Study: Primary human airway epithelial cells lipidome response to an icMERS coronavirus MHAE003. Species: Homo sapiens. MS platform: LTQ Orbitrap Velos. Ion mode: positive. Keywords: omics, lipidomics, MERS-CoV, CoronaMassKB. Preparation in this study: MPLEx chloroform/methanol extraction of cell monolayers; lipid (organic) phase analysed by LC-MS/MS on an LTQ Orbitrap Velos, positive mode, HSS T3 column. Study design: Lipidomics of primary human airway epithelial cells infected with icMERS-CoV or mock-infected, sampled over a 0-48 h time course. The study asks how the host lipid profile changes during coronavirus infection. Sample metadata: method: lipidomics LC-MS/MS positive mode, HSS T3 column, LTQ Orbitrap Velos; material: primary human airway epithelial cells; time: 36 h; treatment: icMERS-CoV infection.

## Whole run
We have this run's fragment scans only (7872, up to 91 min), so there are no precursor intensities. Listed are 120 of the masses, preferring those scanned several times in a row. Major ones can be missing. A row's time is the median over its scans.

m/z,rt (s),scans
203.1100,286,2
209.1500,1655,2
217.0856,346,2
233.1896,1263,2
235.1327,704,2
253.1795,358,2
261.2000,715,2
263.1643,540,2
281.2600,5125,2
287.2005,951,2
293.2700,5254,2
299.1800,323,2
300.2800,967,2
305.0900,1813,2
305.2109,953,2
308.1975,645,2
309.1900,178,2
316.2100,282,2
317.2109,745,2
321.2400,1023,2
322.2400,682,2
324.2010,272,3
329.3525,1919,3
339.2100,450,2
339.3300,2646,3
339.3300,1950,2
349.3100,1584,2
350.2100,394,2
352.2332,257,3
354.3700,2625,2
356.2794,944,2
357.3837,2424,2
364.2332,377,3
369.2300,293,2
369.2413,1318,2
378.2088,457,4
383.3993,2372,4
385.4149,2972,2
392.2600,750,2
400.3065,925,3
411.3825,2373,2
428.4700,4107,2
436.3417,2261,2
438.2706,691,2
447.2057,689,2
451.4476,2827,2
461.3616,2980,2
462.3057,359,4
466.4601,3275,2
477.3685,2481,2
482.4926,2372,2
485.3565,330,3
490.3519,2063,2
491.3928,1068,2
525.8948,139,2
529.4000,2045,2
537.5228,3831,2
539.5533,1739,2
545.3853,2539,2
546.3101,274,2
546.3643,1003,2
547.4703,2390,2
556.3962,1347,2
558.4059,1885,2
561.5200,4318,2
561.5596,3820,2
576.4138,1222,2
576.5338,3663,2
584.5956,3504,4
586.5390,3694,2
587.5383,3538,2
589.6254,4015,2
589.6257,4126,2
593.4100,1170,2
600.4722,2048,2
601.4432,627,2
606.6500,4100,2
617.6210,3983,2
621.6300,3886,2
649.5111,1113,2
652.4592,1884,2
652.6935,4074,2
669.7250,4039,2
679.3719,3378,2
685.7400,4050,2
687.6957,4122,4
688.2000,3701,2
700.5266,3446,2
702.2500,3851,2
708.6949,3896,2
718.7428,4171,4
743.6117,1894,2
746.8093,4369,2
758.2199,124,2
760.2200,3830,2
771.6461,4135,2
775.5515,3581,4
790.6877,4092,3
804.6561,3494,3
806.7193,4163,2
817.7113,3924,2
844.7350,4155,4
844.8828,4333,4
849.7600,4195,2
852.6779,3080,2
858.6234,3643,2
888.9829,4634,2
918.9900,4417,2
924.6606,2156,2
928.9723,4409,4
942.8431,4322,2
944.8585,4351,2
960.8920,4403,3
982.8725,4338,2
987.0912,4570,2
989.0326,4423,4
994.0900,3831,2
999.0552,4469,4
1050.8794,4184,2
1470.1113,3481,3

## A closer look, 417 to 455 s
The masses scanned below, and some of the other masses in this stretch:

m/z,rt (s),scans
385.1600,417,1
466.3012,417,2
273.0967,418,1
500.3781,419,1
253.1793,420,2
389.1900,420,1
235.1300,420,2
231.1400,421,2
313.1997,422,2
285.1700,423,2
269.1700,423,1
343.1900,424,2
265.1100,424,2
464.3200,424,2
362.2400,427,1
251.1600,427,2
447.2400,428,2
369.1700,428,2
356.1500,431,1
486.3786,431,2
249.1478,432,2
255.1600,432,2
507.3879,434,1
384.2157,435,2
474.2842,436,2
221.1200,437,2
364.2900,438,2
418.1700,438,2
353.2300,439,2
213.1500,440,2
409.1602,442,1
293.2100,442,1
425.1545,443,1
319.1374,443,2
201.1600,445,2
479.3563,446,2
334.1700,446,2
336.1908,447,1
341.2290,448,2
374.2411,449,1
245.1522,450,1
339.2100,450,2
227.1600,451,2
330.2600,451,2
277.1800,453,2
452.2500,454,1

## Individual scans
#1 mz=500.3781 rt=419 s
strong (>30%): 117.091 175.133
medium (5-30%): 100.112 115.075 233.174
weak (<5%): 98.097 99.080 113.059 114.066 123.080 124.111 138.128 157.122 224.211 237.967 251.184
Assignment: [M+NH4]+ of C24H50O9, probably PPG (8), CC(O)COC(C)COC(C)COC(C)COC(C)COC(C)COC(C)COC(C)CO.
Candidates for C24H50O9 [M+NH4]+, with the chance of each: 75% PPG (8), CC(O)COC(C)COC(C)COC(C)COC(C)COC(C)COC(C)COC(C)CO; 5% OCCCOCCCOCCCOCCCOCCCOCCCOCCCOCCCO; 4% CC(O)COC(C)COC(C)COC(C)COCC(C)OCC(C)OCC(C)OCC(C)O; 16% not listed
Peak formulas, by exact mass: 233.174 C12H25O4+; 175.133 C9H19O3+; 117.091 C6H13O2+; 115.075 C6H11O2+; 99.080 C6H11O+

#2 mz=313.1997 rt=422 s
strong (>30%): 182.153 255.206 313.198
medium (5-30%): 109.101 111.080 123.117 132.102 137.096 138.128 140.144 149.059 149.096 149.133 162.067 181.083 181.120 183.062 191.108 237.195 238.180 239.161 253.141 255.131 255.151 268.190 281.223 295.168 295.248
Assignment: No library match. No formula scored well. Low-mass fragments fit 149.133 C11H17+, 140.144 C9H18N+, 138.128 C9H16N+, 123.117 C9H15+, 109.101 C8H13+.

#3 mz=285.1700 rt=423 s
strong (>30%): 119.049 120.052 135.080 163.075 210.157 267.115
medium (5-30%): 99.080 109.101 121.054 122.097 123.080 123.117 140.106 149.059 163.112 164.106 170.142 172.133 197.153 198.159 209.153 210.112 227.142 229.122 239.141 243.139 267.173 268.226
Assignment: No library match. No formula scored well. Losses from the precursor: C6H10O5 to 123.117. Low-mass fragments fit 123.117 C9H15+, 122.097 C8H12N+, 109.101 C8H13+.

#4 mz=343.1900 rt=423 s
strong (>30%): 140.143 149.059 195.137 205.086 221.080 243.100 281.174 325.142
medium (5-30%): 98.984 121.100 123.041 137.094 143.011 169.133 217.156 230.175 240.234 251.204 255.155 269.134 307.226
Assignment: Tentative composition C21H27O4+. This scan alone may not settle the call.

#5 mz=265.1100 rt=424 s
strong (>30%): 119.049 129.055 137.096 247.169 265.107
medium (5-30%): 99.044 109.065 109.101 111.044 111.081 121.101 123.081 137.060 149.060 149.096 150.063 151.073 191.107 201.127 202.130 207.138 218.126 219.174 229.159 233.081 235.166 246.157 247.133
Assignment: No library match. No formula scored well. Low-mass fragments fit 121.101 C9H13+, 109.101 C8H13+.

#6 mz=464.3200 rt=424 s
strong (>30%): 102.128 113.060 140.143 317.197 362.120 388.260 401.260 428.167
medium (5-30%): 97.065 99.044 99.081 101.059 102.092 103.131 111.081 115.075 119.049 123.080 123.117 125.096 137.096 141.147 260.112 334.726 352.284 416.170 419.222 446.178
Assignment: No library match. No formula scored well. Low-mass fragments fit 140.143 C9H18N+, 123.117 C9H15+, 111.081 C7H11O+, 102.128 C6H16N+.

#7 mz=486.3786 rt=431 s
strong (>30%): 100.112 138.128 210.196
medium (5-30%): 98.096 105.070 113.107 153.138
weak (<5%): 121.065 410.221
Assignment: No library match. Ranked ion formulas (unconfirmed): C28H48N5O2+, score 0.25. Low-mass fragments fit 153.138 C9H17N2+, 138.128 C9H16N+, 113.107 C6H13N2+, 105.070 C8H9+, 100.112 C6H14N+, 98.096 C6H12N+.

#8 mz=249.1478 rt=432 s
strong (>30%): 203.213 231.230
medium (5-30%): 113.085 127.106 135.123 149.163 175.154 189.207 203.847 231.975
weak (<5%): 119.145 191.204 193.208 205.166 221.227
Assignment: The ion is C15H21O3+. This scan alone may not settle the call. Much of the strong signal is not assigned to this ion.

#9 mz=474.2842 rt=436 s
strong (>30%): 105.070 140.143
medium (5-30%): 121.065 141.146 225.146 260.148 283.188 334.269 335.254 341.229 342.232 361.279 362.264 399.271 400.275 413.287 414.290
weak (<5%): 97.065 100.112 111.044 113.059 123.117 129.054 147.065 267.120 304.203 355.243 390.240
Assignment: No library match. No formula scored well. Low-mass fragments fit 140.143 C9H18N+, 105.070 C8H9+.

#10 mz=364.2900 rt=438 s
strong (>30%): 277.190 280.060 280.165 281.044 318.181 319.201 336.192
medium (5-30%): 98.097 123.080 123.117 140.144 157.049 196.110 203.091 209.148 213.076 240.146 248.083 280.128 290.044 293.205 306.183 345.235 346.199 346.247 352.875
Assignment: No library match. No formula scored well. Low-mass fragments fit 140.144 C9H18N+, 123.117 C9H15+, 98.097 C6H12N+.

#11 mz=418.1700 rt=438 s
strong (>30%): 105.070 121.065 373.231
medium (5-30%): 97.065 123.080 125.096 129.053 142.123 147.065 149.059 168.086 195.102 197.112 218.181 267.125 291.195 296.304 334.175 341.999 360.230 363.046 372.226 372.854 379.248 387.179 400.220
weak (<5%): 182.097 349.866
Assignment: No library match. No formula scored well. Low-mass fragments fit 105.070 C8H9+, 97.065 C6H9O+.

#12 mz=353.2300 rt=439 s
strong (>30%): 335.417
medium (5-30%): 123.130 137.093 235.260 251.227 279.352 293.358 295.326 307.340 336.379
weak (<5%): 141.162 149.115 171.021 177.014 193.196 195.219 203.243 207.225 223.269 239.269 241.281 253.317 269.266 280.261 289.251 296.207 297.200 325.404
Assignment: Tentative composition C20H33O5+. This scan alone may not settle the call. Much of the strong signal is not assigned to this ion.

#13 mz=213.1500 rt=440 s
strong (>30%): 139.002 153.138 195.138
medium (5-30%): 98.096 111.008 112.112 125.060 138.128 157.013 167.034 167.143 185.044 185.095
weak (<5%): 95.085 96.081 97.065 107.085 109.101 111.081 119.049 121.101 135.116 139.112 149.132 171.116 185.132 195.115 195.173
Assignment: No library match. No formula scored well. Low-mass fragments fit 138.128 C9H16N+.

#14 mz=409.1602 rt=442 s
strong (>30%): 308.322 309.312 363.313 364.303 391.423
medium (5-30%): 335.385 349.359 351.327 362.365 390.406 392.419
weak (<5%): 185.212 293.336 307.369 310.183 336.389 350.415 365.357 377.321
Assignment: Tentative composition C22H26NaO6+. Another ion of the same compound would help confirm this. Much of the strong signal is not assigned to this ion.

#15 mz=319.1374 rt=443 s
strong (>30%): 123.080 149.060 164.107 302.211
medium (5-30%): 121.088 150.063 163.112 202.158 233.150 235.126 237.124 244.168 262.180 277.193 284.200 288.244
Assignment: Tentative composition C14H23O8+. Another ion of the same compound would help confirm this.

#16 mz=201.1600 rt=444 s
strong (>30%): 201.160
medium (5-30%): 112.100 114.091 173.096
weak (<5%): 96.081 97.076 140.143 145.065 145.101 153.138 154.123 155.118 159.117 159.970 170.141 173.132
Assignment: Tentative composition C10H21N2O2+. This scan alone may not settle the call.
Peak formulas, by exact mass: 201.160 precursor; 155.118 C8H15N2O+ loss of C2H6O; 154.123 C9H16NO+ loss of CH5NO; 153.138 C9H17N2+ loss of CH4O2; 114.091 C6H12NO+ loss of C4H9NO; 97.076 C5H9N2+; 96.081 C6H10N+

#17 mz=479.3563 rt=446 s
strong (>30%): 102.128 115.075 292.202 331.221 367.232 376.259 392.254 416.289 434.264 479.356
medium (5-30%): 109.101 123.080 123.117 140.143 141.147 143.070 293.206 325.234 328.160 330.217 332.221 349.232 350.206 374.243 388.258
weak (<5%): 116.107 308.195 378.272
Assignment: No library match. No formula scored well. Low-mass fragments fit 140.143 C9H18N+, 123.117 C9H15+, 109.101 C8H13+, 102.128 C6H16N+.

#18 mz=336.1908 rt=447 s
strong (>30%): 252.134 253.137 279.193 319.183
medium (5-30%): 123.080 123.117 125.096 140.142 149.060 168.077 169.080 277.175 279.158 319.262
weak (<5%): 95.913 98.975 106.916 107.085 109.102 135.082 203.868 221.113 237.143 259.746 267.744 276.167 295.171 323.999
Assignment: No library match. No formula scored well. Low-mass fragments fit 140.142 C9H18N+, 123.117 C9H15+.

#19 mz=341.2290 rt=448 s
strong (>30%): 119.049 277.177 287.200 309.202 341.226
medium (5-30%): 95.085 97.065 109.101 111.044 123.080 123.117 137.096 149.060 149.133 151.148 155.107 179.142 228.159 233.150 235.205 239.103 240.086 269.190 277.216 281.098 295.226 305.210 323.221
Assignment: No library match. No formula scored well. Losses from the precursor: CH4O to 309.202, 2 H2O to 305.210. Low-mass fragments fit 151.148 C11H19+, 149.133 C11H17+, 123.117 C9H15+, 109.101 C8H13+, 95.085 C7H11+.

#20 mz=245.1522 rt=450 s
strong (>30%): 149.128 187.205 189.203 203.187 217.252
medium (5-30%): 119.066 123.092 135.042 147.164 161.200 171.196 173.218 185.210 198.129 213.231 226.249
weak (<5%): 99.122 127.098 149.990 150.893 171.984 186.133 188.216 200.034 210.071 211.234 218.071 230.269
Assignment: Tentative composition C16H21O2+. This scan alone may not settle the call. Much of the strong signal is not assigned to this ion.

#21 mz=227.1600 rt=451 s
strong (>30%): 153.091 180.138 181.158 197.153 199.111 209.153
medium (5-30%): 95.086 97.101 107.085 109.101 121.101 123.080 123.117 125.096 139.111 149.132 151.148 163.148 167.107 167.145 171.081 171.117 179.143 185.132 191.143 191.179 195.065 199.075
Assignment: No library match. No formula scored well.

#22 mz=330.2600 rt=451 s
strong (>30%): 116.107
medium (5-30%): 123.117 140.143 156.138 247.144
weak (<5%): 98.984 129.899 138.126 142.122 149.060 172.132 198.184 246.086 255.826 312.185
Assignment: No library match. No formula scored well. Low-mass fragments fit 123.117 C9H15+.

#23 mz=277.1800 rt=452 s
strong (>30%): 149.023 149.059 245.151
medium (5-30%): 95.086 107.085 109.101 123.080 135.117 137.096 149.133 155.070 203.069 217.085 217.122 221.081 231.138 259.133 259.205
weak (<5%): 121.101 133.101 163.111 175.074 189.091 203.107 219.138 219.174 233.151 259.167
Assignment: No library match. No formula scored well. Low-mass fragments fit 149.133 C11H17+, 135.117 C10H15+, 109.101 C8H13+, 107.085 C8H11+, 95.086 C7H11+.

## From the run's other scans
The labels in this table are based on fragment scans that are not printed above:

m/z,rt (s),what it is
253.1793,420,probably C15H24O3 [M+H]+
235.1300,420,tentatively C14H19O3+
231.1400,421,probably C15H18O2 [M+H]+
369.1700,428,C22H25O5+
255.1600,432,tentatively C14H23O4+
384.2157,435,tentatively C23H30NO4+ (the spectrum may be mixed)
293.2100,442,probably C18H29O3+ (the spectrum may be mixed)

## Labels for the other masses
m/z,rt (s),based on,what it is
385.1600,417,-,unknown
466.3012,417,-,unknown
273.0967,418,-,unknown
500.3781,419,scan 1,"likely PPG (8), C24H50O9 [M+NH4]+, usually a lab contaminant"
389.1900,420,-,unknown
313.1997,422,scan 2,unknown
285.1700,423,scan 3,unknown
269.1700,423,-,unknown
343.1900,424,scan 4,tentatively C21H27O4+
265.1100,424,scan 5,unknown
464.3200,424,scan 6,unknown
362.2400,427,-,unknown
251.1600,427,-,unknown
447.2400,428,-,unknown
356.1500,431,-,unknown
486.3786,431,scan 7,unknown
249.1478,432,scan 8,probably C15H21O3+ (the spectrum may be mixed)
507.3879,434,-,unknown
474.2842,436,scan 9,unknown
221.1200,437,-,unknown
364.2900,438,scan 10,unknown
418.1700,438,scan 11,unknown
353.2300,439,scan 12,tentatively C20H33O5+ (the spectrum may be mixed)
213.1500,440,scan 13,unknown
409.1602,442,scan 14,tentatively C22H26NaO6+ (the spectrum may be mixed)
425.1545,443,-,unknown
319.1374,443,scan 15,tentatively C14H23O8+
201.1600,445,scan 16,tentatively C10H21N2O2+
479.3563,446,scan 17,unknown
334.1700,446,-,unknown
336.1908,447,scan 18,unknown
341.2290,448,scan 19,unknown
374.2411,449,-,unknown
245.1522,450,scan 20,tentatively C16H21O2+ (the spectrum may be mixed)
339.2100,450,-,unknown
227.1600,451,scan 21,unknown
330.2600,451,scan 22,unknown
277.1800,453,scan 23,unknown
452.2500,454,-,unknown